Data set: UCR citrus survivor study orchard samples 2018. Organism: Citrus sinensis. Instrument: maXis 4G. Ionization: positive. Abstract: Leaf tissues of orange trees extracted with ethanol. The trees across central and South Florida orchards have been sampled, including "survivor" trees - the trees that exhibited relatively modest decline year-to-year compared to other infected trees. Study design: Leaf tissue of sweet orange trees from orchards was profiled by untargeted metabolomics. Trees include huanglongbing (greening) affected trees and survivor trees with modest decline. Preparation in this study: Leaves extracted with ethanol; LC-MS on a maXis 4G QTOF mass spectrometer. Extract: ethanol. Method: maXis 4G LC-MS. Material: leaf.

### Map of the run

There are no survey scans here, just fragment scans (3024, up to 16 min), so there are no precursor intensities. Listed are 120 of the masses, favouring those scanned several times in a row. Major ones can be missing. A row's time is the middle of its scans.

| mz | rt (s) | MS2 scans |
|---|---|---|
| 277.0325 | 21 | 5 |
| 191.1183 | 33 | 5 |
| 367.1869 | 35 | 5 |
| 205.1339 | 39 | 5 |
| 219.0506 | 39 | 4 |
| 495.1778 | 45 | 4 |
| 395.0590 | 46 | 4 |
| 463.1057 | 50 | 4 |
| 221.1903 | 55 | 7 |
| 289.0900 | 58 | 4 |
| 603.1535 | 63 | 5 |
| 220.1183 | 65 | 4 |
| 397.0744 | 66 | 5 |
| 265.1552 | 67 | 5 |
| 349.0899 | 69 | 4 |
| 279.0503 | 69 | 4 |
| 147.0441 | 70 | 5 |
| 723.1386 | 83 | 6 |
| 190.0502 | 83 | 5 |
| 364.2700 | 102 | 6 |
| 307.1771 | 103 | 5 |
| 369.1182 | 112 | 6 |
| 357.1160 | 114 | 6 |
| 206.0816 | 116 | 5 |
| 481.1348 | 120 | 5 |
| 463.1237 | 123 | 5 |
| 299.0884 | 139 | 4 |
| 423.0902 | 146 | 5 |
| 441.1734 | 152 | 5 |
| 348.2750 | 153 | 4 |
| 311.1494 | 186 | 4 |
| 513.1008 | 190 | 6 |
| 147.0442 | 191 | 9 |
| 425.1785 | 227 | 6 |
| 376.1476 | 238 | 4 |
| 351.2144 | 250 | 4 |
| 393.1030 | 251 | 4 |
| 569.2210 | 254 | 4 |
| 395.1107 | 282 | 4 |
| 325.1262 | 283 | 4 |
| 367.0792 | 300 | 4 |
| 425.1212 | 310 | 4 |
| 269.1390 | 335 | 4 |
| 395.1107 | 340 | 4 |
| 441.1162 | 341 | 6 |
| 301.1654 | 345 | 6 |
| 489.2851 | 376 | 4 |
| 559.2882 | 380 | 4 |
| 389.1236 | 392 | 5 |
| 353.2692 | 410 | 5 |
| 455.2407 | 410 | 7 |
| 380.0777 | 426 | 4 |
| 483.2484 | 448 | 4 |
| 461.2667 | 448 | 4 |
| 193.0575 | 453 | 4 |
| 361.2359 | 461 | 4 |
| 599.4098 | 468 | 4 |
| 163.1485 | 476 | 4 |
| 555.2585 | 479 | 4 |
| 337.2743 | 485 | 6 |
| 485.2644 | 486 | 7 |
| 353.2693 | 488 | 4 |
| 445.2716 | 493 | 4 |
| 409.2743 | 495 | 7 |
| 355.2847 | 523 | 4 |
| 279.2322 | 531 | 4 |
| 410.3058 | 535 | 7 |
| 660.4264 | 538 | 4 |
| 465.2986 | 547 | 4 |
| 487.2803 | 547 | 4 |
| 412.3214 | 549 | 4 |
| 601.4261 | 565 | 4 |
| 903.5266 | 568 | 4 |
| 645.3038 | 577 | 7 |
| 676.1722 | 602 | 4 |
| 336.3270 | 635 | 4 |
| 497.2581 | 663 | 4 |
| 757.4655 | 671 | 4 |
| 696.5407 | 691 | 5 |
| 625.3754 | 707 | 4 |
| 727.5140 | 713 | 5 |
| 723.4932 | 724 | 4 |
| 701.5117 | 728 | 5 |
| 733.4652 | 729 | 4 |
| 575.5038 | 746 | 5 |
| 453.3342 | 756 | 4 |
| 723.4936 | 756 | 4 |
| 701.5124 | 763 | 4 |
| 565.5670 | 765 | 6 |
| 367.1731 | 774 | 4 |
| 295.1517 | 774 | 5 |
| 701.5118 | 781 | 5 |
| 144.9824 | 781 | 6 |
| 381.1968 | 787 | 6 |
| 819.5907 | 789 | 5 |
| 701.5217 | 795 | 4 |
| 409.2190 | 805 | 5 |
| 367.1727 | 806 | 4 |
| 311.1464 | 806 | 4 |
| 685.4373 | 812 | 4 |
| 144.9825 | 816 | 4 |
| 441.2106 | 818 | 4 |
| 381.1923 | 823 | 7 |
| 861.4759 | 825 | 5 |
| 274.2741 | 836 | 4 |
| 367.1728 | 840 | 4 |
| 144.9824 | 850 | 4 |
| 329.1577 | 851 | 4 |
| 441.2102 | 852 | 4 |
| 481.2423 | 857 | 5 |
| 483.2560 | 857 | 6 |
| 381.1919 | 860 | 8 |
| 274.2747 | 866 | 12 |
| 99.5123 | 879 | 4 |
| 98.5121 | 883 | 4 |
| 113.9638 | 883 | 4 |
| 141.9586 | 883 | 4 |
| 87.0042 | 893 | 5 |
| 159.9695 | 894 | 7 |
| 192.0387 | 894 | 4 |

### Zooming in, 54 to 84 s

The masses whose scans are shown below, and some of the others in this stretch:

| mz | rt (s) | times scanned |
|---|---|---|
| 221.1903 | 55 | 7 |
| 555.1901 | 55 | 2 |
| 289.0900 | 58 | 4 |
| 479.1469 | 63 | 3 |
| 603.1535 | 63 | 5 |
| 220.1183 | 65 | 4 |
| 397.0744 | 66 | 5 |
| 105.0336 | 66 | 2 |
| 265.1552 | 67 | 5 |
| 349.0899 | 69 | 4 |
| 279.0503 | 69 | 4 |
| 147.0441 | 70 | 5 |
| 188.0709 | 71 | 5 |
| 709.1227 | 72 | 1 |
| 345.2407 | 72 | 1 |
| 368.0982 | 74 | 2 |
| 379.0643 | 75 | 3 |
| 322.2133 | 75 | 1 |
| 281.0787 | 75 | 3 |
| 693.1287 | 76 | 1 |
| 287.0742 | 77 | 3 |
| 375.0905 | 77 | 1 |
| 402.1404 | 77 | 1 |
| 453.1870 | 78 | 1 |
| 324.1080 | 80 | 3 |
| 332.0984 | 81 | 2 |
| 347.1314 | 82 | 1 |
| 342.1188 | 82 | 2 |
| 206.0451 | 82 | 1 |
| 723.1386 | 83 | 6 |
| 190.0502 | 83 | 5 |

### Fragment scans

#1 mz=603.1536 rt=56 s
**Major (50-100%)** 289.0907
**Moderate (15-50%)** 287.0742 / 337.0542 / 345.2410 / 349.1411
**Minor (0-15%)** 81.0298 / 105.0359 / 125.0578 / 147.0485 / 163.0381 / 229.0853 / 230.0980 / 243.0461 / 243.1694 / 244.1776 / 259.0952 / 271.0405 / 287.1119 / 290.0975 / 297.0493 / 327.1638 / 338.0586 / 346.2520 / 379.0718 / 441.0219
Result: Ion formula probably C23H32NaO17+.

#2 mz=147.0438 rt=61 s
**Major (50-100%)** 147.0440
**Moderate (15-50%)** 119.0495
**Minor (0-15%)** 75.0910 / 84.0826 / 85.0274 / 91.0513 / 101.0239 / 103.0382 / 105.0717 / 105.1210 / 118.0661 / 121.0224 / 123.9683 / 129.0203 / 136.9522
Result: Composition C9H7O2+; not identified further. This scan alone may not settle the call.

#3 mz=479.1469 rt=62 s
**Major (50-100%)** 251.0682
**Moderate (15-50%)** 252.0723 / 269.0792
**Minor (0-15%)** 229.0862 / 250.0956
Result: Composition C28H24NaO6+; not identified further. Confidence 0.99. Class: Coumarins and derivatives.
Peaks: 269.0792 C14H14NaO4+; 251.0682 C14H12NaO3+

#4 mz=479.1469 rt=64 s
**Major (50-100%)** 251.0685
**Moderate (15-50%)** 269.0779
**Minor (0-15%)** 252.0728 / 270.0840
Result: Composition C28H24NaO6+; not identified further. Confidence 0.99. Class: Coumarins and derivatives.
Peaks: 269.0779 C14H14NaO4+; 251.0685 C14H12NaO3+

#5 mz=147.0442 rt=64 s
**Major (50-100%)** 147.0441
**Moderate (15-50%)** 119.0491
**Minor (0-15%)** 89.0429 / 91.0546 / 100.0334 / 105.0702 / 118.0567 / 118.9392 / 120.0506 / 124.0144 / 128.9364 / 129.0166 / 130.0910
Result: Composition C9H7O2+; not identified further. Confidence 1.00.
Peaks: 147.0441 C9H7O2+ precursor; 119.0491 C8H7O+; 91.0546 C7H7+

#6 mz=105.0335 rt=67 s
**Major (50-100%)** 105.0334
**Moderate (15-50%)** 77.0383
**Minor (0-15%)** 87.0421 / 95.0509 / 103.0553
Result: Composition C7H5O+; not identified further. Confidence 0.96.
Possible structures (probability): hept-2-en-4,6-diynal, C#CC#CC=CC=O as [M+H]+ 0.24; bicyclo[4.1.0]hepta-1,3,5-trien-7-one, O=c1c2ccccc12 as [M+H]+ 0.06; 4-hydroxybenzaldehyde, O=Cc1ccc(O)cc1 as [M+H-H2O]+ 0.04; 2-Hydroxybenzaldehyde, O=Cc1ccccc1O as [M+H-H2O]+ 0.03; other 0.63
Peaks: 105.0334 C7H5O+ precursor; 77.0383 C6H5+

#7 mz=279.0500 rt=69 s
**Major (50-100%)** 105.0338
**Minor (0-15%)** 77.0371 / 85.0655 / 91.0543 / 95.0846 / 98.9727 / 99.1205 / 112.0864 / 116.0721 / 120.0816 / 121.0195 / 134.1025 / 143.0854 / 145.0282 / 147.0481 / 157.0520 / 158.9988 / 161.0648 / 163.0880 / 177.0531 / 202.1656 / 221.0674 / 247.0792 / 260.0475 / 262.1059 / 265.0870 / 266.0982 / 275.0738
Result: Composition C13H11O7+; not identified further. Confidence 0.92.
Peaks: 145.0282 C9H5O2+; 105.0338 C7H5O+; 91.0543 C7H7+

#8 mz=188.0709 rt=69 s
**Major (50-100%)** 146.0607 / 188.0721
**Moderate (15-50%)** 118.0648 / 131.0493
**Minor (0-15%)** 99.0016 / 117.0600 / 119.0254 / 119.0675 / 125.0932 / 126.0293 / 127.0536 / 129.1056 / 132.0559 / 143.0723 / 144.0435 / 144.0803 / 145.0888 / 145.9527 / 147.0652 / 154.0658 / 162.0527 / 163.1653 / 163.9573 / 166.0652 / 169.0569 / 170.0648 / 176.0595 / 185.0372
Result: Composition C11H10NO2+; not identified further. Confidence 1.00.
Peaks: 188.0721 C11H10NO2+ precursor; 146.0607 C9H8NO+; 144.0803 C10H10N+; 144.0435 C9H6NO+; 131.0493 C9H7O+; 127.0536 C10H7+; 118.0648 C8H8N+

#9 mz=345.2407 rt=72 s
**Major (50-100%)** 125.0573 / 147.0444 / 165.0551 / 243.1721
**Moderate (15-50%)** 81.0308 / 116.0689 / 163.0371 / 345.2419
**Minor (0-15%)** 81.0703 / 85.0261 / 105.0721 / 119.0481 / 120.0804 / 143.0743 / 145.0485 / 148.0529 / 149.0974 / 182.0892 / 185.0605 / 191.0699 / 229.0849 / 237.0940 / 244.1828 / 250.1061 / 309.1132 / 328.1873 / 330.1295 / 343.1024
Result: By mass alone: 120.0804 C8H10N+, 81.0703 C6H9+.

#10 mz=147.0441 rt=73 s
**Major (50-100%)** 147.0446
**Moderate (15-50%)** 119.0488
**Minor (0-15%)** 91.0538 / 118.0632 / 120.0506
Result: Composition C9H7O2+; not identified further. Confidence 1.00.
Peaks: 147.0446 C9H7O2+ precursor; 119.0488 C8H7O+; 91.0538 C7H7+

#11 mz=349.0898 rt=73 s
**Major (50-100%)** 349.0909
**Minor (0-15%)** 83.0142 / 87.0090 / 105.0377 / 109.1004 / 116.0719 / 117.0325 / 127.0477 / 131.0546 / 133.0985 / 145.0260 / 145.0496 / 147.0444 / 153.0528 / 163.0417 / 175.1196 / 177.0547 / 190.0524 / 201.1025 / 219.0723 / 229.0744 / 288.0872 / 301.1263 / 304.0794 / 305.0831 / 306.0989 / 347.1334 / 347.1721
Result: Ion formula probably C15H18NaO8+.

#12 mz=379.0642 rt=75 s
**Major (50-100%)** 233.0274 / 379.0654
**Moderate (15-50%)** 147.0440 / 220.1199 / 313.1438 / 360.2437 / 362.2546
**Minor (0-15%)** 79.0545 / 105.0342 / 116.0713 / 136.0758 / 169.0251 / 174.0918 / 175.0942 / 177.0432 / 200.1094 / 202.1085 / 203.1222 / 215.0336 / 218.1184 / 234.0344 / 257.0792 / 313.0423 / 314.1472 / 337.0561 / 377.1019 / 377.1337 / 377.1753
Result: Ion formula probably C15H16NaO10+.

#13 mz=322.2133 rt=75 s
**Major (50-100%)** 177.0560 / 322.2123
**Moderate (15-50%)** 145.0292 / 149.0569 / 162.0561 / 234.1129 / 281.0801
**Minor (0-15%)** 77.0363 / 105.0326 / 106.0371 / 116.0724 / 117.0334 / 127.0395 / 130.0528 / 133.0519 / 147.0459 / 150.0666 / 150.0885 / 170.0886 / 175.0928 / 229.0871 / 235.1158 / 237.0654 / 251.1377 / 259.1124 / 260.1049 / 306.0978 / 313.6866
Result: Ion formula probably C17H28N3O3+.

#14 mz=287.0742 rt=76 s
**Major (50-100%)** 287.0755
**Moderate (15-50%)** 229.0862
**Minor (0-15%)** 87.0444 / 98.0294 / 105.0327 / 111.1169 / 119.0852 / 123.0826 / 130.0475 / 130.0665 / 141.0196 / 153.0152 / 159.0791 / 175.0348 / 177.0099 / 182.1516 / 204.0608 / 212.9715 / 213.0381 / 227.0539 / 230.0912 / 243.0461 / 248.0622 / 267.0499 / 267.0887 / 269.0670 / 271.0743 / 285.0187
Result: Mass differences fit C2H4O2 to 227.0539. By mass alone: 119.0852 C9H11+, 87.0444 C4H7O2+.

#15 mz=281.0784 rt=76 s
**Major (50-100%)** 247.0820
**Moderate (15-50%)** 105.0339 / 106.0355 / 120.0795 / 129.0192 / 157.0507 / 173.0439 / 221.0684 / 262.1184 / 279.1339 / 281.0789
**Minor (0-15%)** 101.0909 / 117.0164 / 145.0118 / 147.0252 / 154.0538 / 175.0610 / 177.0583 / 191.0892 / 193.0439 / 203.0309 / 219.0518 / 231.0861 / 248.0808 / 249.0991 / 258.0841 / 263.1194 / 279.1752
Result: By mass alone: 157.0507 C8H5N4+. Candidate ion formulas, none certain: C10H18O7P+, score 0.08.

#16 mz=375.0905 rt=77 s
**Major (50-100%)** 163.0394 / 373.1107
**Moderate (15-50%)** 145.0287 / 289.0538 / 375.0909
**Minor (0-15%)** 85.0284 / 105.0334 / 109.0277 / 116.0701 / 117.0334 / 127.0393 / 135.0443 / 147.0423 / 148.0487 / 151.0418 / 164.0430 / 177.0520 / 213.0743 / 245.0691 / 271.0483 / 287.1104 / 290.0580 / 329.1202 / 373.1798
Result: Ion C13H20NaO11+, likely [M+Na]+ of C13H20O11; structure open. This scan alone may not settle the call. Confidence 0.75.
Possible structures for C13H20O11 [M+Na]+ (probability): CC(C)(OC1OC(COC(=O)CC(=O)O)C(O)C(O)C1O)C(=O)O (in silico) 0.10; other 0.90
Peaks: 375.0909 C13H20NaO11+ precursor; 289.0538 C9H14NaO9+; 287.1104 C11H20NaO7+; 213.0743 C8H14NaO5+; 177.0520 C8H10NaO3+; 163.0394 C9H7O3+; 147.0423 C7H8NaO2+; 145.0287 C9H5O2+; 135.0443 C8H7O2+; 127.0393 C6H7O3+; 109.0277 C6H5O2+; 105.0334 C7H5O+; 85.0284 C4H5O2+

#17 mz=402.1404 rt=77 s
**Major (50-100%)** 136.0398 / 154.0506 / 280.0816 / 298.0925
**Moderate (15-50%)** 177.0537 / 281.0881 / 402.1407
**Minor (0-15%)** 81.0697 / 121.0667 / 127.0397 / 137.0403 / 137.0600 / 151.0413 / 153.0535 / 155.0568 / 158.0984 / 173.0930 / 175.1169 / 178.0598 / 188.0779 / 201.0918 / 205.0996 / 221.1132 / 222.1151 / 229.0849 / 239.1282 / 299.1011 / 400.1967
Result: Ion C17H24NO10+, likely [M+H]+ of C17H23NO10; structure open. Confidence 0.78.
Possible structures for C17H23NO10 [M+H]+ (probability): CC(C)(OC1OC(COC(=O)c2cc(N)ccc2O)C(O)C(O)C1O)C(=O)O (in silico) 0.16; CC(CC(=O)O)OC1OC(COC(=O)c2cc(N)ccc2O)C(O)C(O)C1O (in silico) 0.03; other 0.81
Peaks: 402.1407 C17H24NO10+ precursor; 298.0925 C13H16NO7+; 280.0816 C13H14NO6+; 239.1282 C13H19O4+; 177.0537 C10H9O3+; 154.0506 C7H8NO3+; 137.0600 C8H9O2+; 136.0398 C7H6NO2+; 127.0397 C6H7O3+; 81.0697 C6H9+

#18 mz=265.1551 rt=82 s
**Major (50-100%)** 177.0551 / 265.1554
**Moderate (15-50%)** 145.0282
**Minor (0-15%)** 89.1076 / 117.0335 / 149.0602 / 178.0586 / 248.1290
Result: Feruloylputrescine, C14H20N2O3, [M+H]+, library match (level 2). SMILES COc1cc(C=CC(=O)NCCCCN)ccc1O. Belongs to Phenylpropanoids and polyketides / Cinnamic acids and derivatives.
Peaks: 265.1554 C14H21N2O3+ precursor; 248.1290 C14H18NO3+; 177.0551 C10H9O3+ feruloyl acylium; 149.0602 C9H9O2+ (piece *C=Cc1ccc(O)c(OC)c1); 145.0282 C9H5O2+; 117.0335 C8H5O+; 89.1076 C4H13N2+ (piece *NCCCCN)

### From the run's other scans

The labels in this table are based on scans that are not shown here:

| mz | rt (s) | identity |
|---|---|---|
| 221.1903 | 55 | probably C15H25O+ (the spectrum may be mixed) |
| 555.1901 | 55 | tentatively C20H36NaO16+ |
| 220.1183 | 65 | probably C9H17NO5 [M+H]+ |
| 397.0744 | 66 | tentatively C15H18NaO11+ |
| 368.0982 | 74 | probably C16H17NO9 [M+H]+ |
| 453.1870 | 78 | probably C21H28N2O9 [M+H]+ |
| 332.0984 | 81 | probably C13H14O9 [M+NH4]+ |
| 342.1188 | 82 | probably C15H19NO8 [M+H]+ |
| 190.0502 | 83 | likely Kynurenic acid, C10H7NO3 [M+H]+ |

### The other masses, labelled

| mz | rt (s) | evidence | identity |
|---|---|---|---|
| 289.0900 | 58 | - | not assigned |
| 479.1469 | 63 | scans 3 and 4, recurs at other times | C28H24NaO6+ (perhaps background, or a peak's tail) |
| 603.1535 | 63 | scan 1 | tentatively C23H32NaO17+ |
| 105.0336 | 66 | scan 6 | C7H5O+ |
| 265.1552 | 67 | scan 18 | putatively Feruloylputrescine, C14H20N2O3 [M+H]+ |
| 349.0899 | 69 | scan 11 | tentatively C15H18NaO8+ |
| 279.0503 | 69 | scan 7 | C13H11O7+ |
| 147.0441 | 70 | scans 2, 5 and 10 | probably C9H7O2+ |
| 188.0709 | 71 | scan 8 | C11H10NO2+ |
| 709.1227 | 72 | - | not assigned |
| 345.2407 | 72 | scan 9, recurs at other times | not assigned (perhaps background, or a peak's tail) |
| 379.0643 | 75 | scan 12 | tentatively C15H16NaO10+ |
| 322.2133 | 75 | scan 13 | tentatively C17H28N3O3+ |
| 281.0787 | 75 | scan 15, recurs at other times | not assigned (perhaps background, or a peak's tail) |
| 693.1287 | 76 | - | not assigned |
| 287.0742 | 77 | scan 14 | not assigned |
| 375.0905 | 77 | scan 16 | probably C13H20O11 [M+Na]+ |
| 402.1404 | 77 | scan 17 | probably C17H23NO10 [M+H]+ |
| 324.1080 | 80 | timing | probably [M+H-H2O]+ of the molecule that gives 342.1188 (C15H19NO8) |
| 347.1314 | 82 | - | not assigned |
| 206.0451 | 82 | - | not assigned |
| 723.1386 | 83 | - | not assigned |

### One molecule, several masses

- At 82 s, 2 masses probably come from one molecule, C15H19NO8: 342.1188 [M+H]+ and 324.1080 [M+H-H2O]+.